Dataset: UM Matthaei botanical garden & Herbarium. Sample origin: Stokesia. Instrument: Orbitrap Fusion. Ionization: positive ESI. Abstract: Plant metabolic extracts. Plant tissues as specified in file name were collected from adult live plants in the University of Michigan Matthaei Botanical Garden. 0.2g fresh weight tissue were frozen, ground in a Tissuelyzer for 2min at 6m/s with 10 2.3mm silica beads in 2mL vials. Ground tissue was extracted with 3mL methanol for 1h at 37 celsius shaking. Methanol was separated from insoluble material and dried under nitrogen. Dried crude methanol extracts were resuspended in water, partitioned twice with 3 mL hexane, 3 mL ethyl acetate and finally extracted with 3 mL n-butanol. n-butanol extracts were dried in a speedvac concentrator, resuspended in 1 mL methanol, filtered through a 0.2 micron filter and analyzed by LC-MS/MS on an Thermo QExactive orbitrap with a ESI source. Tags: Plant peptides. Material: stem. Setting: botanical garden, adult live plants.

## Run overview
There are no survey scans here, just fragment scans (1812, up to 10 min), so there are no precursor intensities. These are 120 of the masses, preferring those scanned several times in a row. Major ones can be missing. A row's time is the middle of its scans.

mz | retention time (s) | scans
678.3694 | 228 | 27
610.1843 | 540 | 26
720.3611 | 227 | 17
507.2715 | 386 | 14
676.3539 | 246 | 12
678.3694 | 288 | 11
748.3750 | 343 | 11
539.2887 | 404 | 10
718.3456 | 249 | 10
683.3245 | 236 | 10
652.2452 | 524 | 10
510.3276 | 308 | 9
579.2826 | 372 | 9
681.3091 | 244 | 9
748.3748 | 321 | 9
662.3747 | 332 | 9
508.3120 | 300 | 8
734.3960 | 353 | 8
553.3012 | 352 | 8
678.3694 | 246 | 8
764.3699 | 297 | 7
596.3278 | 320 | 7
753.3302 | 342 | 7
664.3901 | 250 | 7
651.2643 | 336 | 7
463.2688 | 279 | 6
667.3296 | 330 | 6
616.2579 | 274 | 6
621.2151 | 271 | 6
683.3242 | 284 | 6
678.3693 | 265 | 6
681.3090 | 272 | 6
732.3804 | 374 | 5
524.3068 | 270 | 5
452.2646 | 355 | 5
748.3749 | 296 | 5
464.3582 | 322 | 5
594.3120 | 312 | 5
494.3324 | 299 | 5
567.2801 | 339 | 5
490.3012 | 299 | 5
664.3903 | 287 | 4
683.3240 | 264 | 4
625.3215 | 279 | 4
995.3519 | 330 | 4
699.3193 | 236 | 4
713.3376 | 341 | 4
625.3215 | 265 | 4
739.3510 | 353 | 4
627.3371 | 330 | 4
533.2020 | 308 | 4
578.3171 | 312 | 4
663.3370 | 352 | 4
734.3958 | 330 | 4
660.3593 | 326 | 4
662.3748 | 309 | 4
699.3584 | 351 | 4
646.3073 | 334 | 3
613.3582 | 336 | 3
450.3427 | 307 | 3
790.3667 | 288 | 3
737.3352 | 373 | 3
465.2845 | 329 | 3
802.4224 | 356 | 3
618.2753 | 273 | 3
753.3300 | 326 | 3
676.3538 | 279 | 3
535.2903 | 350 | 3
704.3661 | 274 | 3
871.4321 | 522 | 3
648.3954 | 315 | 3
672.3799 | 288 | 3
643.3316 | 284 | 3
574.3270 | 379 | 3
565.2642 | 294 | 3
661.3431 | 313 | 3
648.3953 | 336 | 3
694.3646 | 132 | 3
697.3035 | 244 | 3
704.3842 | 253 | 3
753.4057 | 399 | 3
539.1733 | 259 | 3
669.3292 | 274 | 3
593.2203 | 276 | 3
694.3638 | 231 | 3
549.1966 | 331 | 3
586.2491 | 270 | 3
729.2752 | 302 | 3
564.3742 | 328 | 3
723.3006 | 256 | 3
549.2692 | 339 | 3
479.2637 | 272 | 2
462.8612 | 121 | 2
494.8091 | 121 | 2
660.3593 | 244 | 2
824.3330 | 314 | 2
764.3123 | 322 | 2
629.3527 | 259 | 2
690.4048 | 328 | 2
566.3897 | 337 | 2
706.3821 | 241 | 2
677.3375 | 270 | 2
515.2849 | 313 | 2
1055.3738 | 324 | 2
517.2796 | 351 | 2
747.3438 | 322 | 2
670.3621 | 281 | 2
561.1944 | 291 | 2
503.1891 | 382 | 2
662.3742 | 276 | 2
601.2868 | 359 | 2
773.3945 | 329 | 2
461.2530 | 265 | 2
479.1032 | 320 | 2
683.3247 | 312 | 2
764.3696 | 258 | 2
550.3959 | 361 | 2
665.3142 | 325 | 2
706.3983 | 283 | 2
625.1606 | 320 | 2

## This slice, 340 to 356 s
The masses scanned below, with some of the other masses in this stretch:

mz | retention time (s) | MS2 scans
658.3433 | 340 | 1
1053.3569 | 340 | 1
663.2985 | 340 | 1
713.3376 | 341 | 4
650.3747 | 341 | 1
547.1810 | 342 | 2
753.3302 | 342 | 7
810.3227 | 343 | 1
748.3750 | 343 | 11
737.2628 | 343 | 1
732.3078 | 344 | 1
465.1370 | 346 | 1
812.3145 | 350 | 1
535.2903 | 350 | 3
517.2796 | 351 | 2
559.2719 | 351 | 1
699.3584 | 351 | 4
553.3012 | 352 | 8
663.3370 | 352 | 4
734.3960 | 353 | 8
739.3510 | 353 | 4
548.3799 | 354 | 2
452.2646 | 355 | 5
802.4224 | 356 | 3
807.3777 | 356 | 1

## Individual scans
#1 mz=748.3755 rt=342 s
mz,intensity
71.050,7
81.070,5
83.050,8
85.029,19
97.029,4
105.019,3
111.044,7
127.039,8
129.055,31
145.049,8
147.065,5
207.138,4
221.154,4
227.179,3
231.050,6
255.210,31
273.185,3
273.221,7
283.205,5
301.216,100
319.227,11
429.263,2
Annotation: Likely formula C35H54O16 ([M+NH4]+, ion C35H58NO16+). (p = 0.97). Likely class: Prenol lipids.
Peak formulas, by exact mass: 71.050: C4H7O+; 81.070: C6H9+; 83.050: C5H7O+; 85.029: C4H5O2+; 97.029: C5H5O2+; 111.044: C6H7O2+; 127.039: C6H7O3+; 129.055: C6H9O3+; 145.049: C6H9O4+; 147.065: C6H11O4+; 231.050: C9H11O7+; 255.210: C19H27+; 273.221: C19H29O+; 283.205: C20H27O+; 301.216: C20H29O2+; 319.227: C20H31O3+

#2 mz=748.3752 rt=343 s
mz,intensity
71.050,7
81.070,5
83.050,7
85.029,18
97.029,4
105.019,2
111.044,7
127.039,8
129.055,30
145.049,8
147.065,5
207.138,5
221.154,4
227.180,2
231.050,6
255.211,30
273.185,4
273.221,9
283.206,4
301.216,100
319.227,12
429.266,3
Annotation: Likely formula C35H54O16 ([M+NH4]+, ion C35H58NO16+). (p = 0.97). Likely class: Prenol lipids.
Peak formulas, by exact mass: 71.050: C4H7O+; 81.070: C6H9+; 83.050: C5H7O+; 85.029: C4H5O2+; 97.029: C5H5O2+; 111.044: C6H7O2+; 127.039: C6H7O3+; 129.055: C6H9O3+; 145.049: C6H9O4+; 147.065: C6H11O4+; 207.138: C13H19O2+; 231.050: C9H11O7+; 255.211: C19H27+; 273.221: C19H29O+; 283.206: C20H27O+; 301.216: C20H29O2+; 319.227: C20H31O3+

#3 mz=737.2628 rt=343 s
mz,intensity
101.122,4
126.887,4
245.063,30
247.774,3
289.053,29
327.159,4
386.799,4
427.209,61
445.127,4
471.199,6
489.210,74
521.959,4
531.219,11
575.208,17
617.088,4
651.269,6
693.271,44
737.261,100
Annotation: Tentative composition C33H46NaO17+. (p = 0.77).
Peak formulas, by exact mass: 245.063: C8H14NaO7+; 289.053: C9H14NaO9+; 327.159: C20H23O4+; 427.209: C23H32NaO6+; 471.199: C24H32NaO8+; 489.210: C24H34NaO9+; 531.219: C26H36NaO10+; 575.208: C27H36NaO12+ loss of C6H10O5; 693.271: C32H46NaO15+ loss of CO2; 737.261: C33H46NaO17+ precursor

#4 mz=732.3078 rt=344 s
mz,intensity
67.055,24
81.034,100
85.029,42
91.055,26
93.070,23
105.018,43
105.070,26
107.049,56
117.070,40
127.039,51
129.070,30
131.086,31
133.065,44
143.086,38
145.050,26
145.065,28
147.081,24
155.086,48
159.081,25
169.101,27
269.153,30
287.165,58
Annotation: Tentative composition C33H50NO17+. (p = 0.57).
Peak formulas, by exact mass: 67.055: C5H7+; 81.034: C5H5O+; 85.029: C4H5O2+; 91.055: C7H7+; 93.070: C7H9+; 105.018: C3H5O4+; 105.070: C8H9+; 107.049: C7H7O+; 117.070: C9H9+; 127.039: C6H7O3+; 129.070: C10H9+; 131.086: C10H11+; 133.065: C9H9O+; 143.086: C11H11+; 145.050: C6H9O4+; 145.065: C10H9O+; 147.081: C10H11O+; 155.086: C12H11+; 159.081: C11H11O+; 169.101: C13H13+; 269.153: C18H21O2+; 287.165: C18H23O3+

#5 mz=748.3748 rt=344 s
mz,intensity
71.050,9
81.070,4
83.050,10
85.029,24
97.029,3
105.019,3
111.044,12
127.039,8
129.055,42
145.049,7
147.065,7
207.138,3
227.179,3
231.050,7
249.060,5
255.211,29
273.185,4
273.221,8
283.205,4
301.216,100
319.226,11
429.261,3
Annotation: Likely formula C35H54O16 ([M+NH4]+, ion C35H58NO16+). (p = 0.94). Likely class: Prenol lipids.
Peak formulas, by exact mass: 71.050: C4H7O+; 81.070: C6H9+; 83.050: C5H7O+; 85.029: C4H5O2+; 111.044: C6H7O2+; 127.039: C6H7O3+; 129.055: C6H9O3+; 145.049: C6H9O4+; 147.065: C6H11O4+; 231.050: C9H11O7+; 249.060: C9H13O8+; 255.211: C19H27+; 273.221: C19H29O+; 301.216: C20H29O2+; 319.226: C20H31O3+

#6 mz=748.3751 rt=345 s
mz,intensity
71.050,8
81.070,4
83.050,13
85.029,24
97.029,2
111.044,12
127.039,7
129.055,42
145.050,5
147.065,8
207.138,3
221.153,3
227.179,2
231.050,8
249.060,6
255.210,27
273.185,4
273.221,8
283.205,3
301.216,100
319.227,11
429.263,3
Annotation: Likely formula C35H54O16 ([M+NH4]+, ion C35H58NO16+). (p = 0.97). Likely class: Prenol lipids.
Peak formulas, by exact mass: 71.050: C4H7O+; 81.070: C6H9+; 83.050: C5H7O+; 85.029: C4H5O2+; 111.044: C6H7O2+; 127.039: C6H7O3+; 129.055: C6H9O3+; 145.050: C6H9O4+; 147.065: C6H11O4+; 231.050: C9H11O7+; 249.060: C9H13O8+; 255.210: C19H27+; 273.221: C19H29O+; 301.216: C20H29O2+; 319.227: C20H31O3+

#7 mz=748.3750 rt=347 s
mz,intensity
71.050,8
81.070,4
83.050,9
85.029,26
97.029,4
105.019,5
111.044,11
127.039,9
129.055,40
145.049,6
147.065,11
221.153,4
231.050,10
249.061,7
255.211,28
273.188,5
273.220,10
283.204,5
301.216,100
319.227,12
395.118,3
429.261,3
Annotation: Likely formula C35H54O16 ([M+NH4]+, ion C35H58NO16+). (p = 0.97). Likely class: Prenol lipids.
Peak formulas, by exact mass: 71.050: C4H7O+; 81.070: C6H9+; 83.050: C5H7O+; 85.029: C4H5O2+; 105.019: C3H5O4+; 111.044: C6H7O2+; 127.039: C6H7O3+; 129.055: C6H9O3+; 145.049: C6H9O4+; 147.065: C6H11O4+; 231.050: C9H11O7+; 249.061: C9H13O8+; 255.211: C19H27+; 273.220: C19H29O+; 301.216: C20H29O2+; 319.227: C20H31O3+

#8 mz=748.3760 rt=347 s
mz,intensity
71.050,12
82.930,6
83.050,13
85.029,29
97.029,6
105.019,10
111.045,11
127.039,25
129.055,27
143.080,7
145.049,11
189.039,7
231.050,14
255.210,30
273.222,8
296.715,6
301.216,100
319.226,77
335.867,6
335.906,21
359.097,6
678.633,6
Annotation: Likely formula C35H54O16 ([M+NH4]+, ion C35H58NO16+). (p = 0.94).
Peak formulas, by exact mass: 71.050: C4H7O+; 83.050: C5H7O+; 85.029: C4H5O2+; 97.029: C5H5O2+; 105.019: C3H5O4+; 111.045: C6H7O2+; 127.039: C6H7O3+; 129.055: C6H9O3+; 145.049: C6H9O4+; 189.039: C7H9O6+; 231.050: C9H11O7+; 255.210: C19H27+; 273.222: C19H29O+; 301.216: C20H29O2+; 319.226: C20H31O3+; 359.097: C15H19O10+

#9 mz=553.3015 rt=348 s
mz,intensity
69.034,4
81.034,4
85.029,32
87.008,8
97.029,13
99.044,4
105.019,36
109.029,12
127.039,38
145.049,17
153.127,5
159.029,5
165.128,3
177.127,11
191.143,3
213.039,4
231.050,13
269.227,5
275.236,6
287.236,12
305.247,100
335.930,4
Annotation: Likely formula C29H44O10 ([M+H]+, ion C29H45O10+). (p = 0.99).
Peak formulas, by exact mass: 81.034: C5H5O+; 85.029: C4H5O2+; 87.008: C3H3O3+; 97.029: C5H5O2+; 99.044: C5H7O2+; 105.019: C3H5O4+; 109.029: C6H5O2+; 127.039: C6H7O3+; 145.049: C6H9O4+; 153.127: C10H17O+; 159.029: C6H7O5+; 177.127: C12H17O+; 231.050: C9H11O7+; 269.227: C20H29+; 275.236: C19H31O+; 287.236: C20H31O+; 305.247: C20H33O2+

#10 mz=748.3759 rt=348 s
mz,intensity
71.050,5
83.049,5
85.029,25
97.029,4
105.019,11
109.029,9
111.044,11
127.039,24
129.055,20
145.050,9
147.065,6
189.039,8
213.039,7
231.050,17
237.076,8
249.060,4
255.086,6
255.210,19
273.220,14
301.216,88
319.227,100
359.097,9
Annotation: Likely formula C35H54O16 ([M+NH4]+, ion C35H58NO16+). (p = 0.97).
Peak formulas, by exact mass: 71.050: C4H7O+; 83.049: C5H7O+; 85.029: C4H5O2+; 97.029: C5H5O2+; 105.019: C3H5O4+; 109.029: C6H5O2+; 111.044: C6H7O2+; 127.039: C6H7O3+; 129.055: C6H9O3+; 145.050: C6H9O4+; 147.065: C6H11O4+; 189.039: C7H9O6+; 213.039: C9H9O6+; 231.050: C9H11O7+; 237.076: C12H13O5+; 249.060: C9H13O8+; 255.086: C12H15O6+; 255.210: C19H27+; 301.216: C20H29O2+; 319.227: C20H31O3+; 359.097: C15H19O10+

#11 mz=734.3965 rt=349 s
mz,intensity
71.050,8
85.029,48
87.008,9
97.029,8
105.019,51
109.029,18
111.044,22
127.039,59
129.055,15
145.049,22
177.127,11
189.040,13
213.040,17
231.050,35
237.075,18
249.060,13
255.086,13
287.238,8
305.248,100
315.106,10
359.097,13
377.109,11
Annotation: Likely formula C35H56O15 ([M+NH4]+, ion C35H60NO15+). (p = 0.97).
Peak formulas, by exact mass: 71.050: C4H7O+; 85.029: C4H5O2+; 87.008: C3H3O3+; 97.029: C5H5O2+; 105.019: C3H5O4+; 109.029: C6H5O2+; 111.044: C6H7O2+; 127.039: C6H7O3+; 129.055: C6H9O3+; 145.049: C6H9O4+; 177.127: C12H17O+; 189.040: C7H9O6+; 213.040: C9H9O6+; 231.050: C9H11O7+; 237.075: C12H13O5+; 249.060: C9H13O8+; 255.086: C12H15O6+; 287.238: C20H31O+; 305.248: C20H33O2+; 315.106: C14H19O8+; 359.097: C15H19O10+; 377.109: C15H21O11+

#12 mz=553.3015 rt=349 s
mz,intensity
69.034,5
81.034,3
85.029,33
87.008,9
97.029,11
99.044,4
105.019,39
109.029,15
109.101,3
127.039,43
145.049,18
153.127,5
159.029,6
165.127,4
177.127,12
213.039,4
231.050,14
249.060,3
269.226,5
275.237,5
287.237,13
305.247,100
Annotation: The ion is C29H45O10+. (p = 0.99). Likely class: Prenol lipids.
Peak formulas, by exact mass: 69.034: C4H5O+; 85.029: C4H5O2+; 87.008: C3H3O3+; 97.029: C5H5O2+; 99.044: C5H7O2+; 105.019: C3H5O4+; 109.029: C6H5O2+; 127.039: C6H7O3+; 145.049: C6H9O4+; 153.127: C10H17O+; 159.029: C6H7O5+; 177.127: C12H17O+; 231.050: C9H11O7+; 269.226: C20H29+; 275.237: C19H31O+; 287.237: C20H31O+; 305.247: C20H33O2+

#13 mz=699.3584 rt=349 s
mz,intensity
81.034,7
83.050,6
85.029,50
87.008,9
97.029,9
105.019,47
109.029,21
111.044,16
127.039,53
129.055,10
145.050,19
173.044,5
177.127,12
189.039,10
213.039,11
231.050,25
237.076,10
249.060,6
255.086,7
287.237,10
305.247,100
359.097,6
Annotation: Elutes with scan 11, and the two masses fit one molecule, C35H56O15, as [M+NH4]+ there and [M+H-H2O]+ here. So this ion is probably C35H55O14+.
Peak formulas, by exact mass: 81.034: C5H5O+; 83.050: C5H7O+; 85.029: C4H5O2+; 87.008: C3H3O3+; 97.029: C5H5O2+; 105.019: C3H5O4+; 109.029: C6H5O2+; 111.044: C6H7O2+; 127.039: C6H7O3+; 129.055: C6H9O3+; 145.050: C6H9O4+; 173.044: C7H9O5+; 177.127: C12H17O+; 189.039: C7H9O6+; 213.039: C9H9O6+; 231.050: C9H11O7+; 237.076: C12H13O5+; 249.060: C9H13O8+; 255.086: C12H15O6+; 287.237: C20H31O+; 305.247: C20H33O2+; 359.097: C15H19O10+

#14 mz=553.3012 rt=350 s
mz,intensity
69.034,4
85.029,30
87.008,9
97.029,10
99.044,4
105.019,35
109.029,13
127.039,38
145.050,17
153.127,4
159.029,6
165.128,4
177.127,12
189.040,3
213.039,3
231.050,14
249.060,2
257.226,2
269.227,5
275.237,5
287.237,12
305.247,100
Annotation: The ion is C29H45O10+. (p = 0.99). Likely class: Prenol lipids.
Peak formulas, by exact mass: 69.034: C4H5O+; 85.029: C4H5O2+; 87.008: C3H3O3+; 97.029: C5H5O2+; 99.044: C5H7O2+; 105.019: C3H5O4+; 109.029: C6H5O2+; 127.039: C6H7O3+; 145.050: C6H9O4+; 153.127: C10H17O+; 159.029: C6H7O5+; 177.127: C12H17O+; 231.050: C9H11O7+; 269.227: C20H29+; 275.237: C19H31O+; 287.237: C20H31O+; 305.247: C20H33O2+

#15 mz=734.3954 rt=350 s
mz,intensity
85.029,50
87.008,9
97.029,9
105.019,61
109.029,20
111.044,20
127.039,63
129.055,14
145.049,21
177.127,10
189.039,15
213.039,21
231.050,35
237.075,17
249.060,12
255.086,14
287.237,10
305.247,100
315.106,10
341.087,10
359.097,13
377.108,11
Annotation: Likely formula C35H56O15 ([M+NH4]+, ion C35H60NO15+). (p = 0.97). Likely class: Prenol lipids.
Peak formulas, by exact mass: 85.029: C4H5O2+; 87.008: C3H3O3+; 97.029: C5H5O2+; 105.019: C3H5O4+; 109.029: C6H5O2+; 111.044: C6H7O2+; 127.039: C6H7O3+; 129.055: C6H9O3+; 145.049: C6H9O4+; 177.127: C12H17O+; 189.039: C7H9O6+; 213.039: C9H9O6+; 231.050: C9H11O7+; 237.075: C12H13O5+; 249.060: C9H13O8+; 255.086: C12H15O6+; 287.237: C20H31O+; 305.247: C20H33O2+; 315.106: C14H19O8+; 341.087: C15H17O9+; 359.097: C15H19O10+; 377.108: C15H21O11+

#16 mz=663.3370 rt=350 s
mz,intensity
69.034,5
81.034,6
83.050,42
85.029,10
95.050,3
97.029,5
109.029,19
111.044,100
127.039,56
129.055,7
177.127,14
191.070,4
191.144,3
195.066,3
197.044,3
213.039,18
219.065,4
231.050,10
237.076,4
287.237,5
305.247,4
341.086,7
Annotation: Candidate ion formulas, none certain: C35H51O12+, score 0.69. If right, neutral C35H50O12, [M+H]+. Under C35H51O12+: fragment formulas: 341.086 C15H17O9+, 305.247 C20H33O2+, 287.237 C20H31O+, 231.050 C9H11O7+, 213.039 C9H9O6+, 177.127 C12H17O+, 129.055 C6H9O3+, 127.039 C6H7O3+, 111.044 C6H7O2+, 109.029 C6H5O2+, 97.029 C5H5O2+, 85.029 C4H5O2+, 83.050 C5H7O+, 81.034 C5H5O+, 69.034 C4H5O+. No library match.

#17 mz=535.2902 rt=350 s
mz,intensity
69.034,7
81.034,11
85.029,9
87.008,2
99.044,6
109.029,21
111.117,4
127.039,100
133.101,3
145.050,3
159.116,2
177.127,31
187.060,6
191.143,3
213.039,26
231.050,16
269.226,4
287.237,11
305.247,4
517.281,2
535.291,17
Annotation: Appears at about the same time as scan 9, and together they fit one molecule, C29H44O10, as [M+H]+ there and [M+H-H2O]+ here. So this ion is probably C29H43O9+.
Peak formulas, by exact mass: 69.034: C4H5O+; 81.034: C5H5O+; 85.029: C4H5O2+; 99.044: C5H7O2+; 109.029: C6H5O2+; 127.039: C6H7O3+; 177.127: C12H17O+; 187.060: C8H11O5+; 213.039: C9H9O6+; 231.050: C9H11O7+; 287.237: C20H31O+; 535.291: C29H43O9+ precursor

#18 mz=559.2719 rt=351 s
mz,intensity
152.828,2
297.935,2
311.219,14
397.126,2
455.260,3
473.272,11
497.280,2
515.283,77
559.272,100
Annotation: Tentative composition C27H43O12+. A better scan would help confirm this. (p = 0.83).
Peak formulas, by exact mass: 515.283: C26H43O10+ loss of CO2; 559.272: C27H43O12+ precursor

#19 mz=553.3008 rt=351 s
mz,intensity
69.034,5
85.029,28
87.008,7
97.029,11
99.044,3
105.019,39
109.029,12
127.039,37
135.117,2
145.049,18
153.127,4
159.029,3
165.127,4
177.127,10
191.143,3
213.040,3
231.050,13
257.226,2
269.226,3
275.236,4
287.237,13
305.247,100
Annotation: Likely formula C29H44O10 ([M+H]+, ion C29H45O10+). (p = 0.99). Likely class: Prenol lipids.
Peak formulas, by exact mass: 69.034: C4H5O+; 85.029: C4H5O2+; 87.008: C3H3O3+; 97.029: C5H5O2+; 105.019: C3H5O4+; 109.029: C6H5O2+; 127.039: C6H7O3+; 145.049: C6H9O4+; 153.127: C10H17O+; 177.127: C12H17O+; 231.050: C9H11O7+; 275.236: C19H31O+; 287.237: C20H31O+; 305.247: C20H33O2+

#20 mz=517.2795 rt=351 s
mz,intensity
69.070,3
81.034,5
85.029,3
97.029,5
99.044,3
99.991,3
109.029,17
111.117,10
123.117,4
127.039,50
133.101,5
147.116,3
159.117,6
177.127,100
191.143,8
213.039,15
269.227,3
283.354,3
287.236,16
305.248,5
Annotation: Appears at about the same time as scan 9, and the two masses fit one molecule, C29H44O10, as [M+H]+ there and [M+H-2H2O]+ here. The ion is then C29H41O8+.
Peak formulas, by exact mass: 81.034: C5H5O+; 97.029: C5H5O2+; 109.029: C6H5O2+; 111.117: C8H15+; 123.117: C9H15+; 127.039: C6H7O3+; 133.101: C10H13+; 159.117: C12H15+; 177.127: C12H17O+; 191.143: C13H19O+; 213.039: C9H9O6+; 287.236: C20H31O+; 305.248: C20H33O2+

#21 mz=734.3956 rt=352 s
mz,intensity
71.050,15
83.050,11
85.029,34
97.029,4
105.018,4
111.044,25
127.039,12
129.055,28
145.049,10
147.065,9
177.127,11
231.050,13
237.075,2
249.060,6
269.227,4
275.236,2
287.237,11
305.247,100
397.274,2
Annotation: Likely formula C35H56O15 ([M+NH4]+, ion C35H60NO15+). (p = 0.99). Likely class: Prenol lipids.
Peak formulas, by exact mass: 71.050: C4H7O+; 83.050: C5H7O+; 85.029: C4H5O2+; 105.018: C3H5O4+; 111.044: C6H7O2+; 127.039: C6H7O3+; 129.055: C6H9O3+; 145.049: C6H9O4+; 147.065: C6H11O4+; 177.127: C12H17O+; 231.050: C9H11O7+; 249.060: C9H13O8+; 287.237: C20H31O+; 305.247: C20H33O2+

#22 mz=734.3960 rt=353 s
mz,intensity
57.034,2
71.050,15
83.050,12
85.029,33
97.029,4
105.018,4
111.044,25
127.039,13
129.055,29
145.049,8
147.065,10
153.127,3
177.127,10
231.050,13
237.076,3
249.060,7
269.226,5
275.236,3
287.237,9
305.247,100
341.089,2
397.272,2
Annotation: Likely formula C35H56O15 ([M+NH4]+, ion C35H60NO15+). (p = 0.98).
Peak formulas, by exact mass: 71.050: C4H7O+; 83.050: C5H7O+; 85.029: C4H5O2+; 97.029: C5H5O2+; 111.044: C6H7O2+; 127.039: C6H7O3+; 129.055: C6H9O3+; 145.049: C6H9O4+; 147.065: C6H11O4+; 177.127: C12H17O+; 231.050: C9H11O7+; 249.060: C9H13O8+; 269.226: C20H29+; 287.237: C20H31O+; 305.247: C20H33O2+

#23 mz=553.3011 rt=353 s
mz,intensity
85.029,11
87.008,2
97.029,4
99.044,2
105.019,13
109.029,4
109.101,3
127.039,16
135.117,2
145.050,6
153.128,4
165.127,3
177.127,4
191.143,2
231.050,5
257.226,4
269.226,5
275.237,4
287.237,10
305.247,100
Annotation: Likely formula C29H44O10 ([M+H]+, ion C29H45O10+). (p = 0.99). Likely class: Prenol lipids.
Peak formulas, by exact mass: 85.029: C4H5O2+; 97.029: C5H5O2+; 105.019: C3H5O4+; 127.039: C6H7O3+; 145.050: C6H9O4+; 231.050: C9H11O7+; 269.226: C20H29+; 287.237: C20H31O+; 305.247: C20H33O2+

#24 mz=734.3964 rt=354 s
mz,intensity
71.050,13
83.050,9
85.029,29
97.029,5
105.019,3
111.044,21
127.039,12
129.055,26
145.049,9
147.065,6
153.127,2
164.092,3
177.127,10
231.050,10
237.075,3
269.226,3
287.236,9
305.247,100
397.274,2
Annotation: Likely formula C35H56O15 ([M+NH4]+, ion C35H60NO15+). (p = 0.98). Likely class: Prenol lipids.
Peak formulas, by exact mass: 71.050: C4H7O+; 83.050: C5H7O+; 85.029: C4H5O2+; 97.029: C5H5O2+; 111.044: C6H7O2+; 127.039: C6H7O3+; 129.055: C6H9O3+; 145.049: C6H9O4+; 147.065: C6H11O4+; 177.127: C12H17O+; 231.050: C9H11O7+; 287.236: C20H31O+; 305.247: C20H33O2+

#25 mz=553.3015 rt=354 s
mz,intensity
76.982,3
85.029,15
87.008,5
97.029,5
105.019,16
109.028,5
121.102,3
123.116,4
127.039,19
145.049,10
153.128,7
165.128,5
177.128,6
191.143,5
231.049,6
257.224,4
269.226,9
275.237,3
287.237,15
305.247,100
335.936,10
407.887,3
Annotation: Likely formula C29H44O10 ([M+H]+, ion C29H45O10+). (p = 0.98). Likely class: Prenol lipids.
Peak formulas, by exact mass: 85.029: C4H5O2+; 87.008: C3H3O3+; 97.029: C5H5O2+; 105.019: C3H5O4+; 109.028: C6H5O2+; 127.039: C6H7O3+; 145.049: C6H9O4+; 153.128: C10H17O+; 165.128: C11H17O+; 177.128: C12H17O+; 191.143: C13H19O+; 231.049: C9H11O7+; 269.226: C20H29+; 287.237: C20H31O+; 305.247: C20H33O2+

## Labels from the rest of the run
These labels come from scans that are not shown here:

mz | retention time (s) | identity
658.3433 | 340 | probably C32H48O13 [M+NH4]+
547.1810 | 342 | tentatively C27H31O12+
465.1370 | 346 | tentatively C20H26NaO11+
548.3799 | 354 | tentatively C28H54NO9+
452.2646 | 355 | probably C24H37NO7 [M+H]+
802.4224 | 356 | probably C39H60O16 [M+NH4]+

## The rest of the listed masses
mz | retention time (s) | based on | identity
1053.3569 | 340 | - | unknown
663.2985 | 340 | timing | probably [M+Na]+ of the molecule that gives 658.3433 (C32H48O13)
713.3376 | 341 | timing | probably [M+H-H2O]+ of the molecule that gives 748.3750 (C35H54O16)
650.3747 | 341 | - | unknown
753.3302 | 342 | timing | probably [M+Na]+ of the molecule that gives 748.3750 (C35H54O16)
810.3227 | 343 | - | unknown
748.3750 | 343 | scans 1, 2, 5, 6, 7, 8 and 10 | probably C35H54O16 [M+NH4]+
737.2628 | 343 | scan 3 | tentatively C33H46NaO17+
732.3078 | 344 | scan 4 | tentatively C33H50NO17+
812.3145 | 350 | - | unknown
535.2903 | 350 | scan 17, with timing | probably [M+H-H2O]+ of the molecule that gives 553.3012 (C29H44O10)
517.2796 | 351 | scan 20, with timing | probably [M+H-2H2O]+ of the molecule that gives 553.3012 (C29H44O10)
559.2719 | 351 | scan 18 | tentatively C27H43O12+
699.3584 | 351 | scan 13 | probably C35H54O14 [M+H]+
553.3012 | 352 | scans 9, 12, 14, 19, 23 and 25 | probably C29H44O10 [M+H]+
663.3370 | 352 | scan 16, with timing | probably [M+H-2H2O]+ of the molecule that gives 699.3584 (C35H54O14)
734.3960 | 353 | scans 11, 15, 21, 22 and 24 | probably C35H56O15 [M+NH4]+
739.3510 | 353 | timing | probably [M+Na]+ of the molecule that gives 734.3960 (C35H56O15)
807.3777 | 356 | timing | probably [M+Na]+ of the molecule that gives 802.4224 (C39H60O16)

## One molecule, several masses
- At 340 s, 2 masses probably come from one molecule, C32H48O13: 658.3433 [M+NH4]+ and 663.2985 [M+Na]+.
- At 343 s, 3 masses probably come from one molecule, C35H54O16: 748.3750 [M+NH4]+, 753.3302 [M+Na]+ and 713.3376 [M+H-H2O]+.
- At 351 s, 2 masses probably come from one molecule, C35H54O14: 699.3584 [M+H]+ and 663.3370 [M+H-2H2O]+.
- At 352 s, 3 masses probably come from one molecule, C29H44O10: 553.3012 [M+H]+, 535.2903 [M+H-H2O]+ and 517.2796 [M+H-2H2O]+.
- At 353 s, 2 masses probably come from one molecule, C35H56O15: 734.3960 [M+NH4]+ and 739.3510 [M+Na]+.
- At 356 s, 2 masses probably come from one molecule, C39H60O16: 802.4224 [M+NH4]+ and 807.3777 [M+Na]+.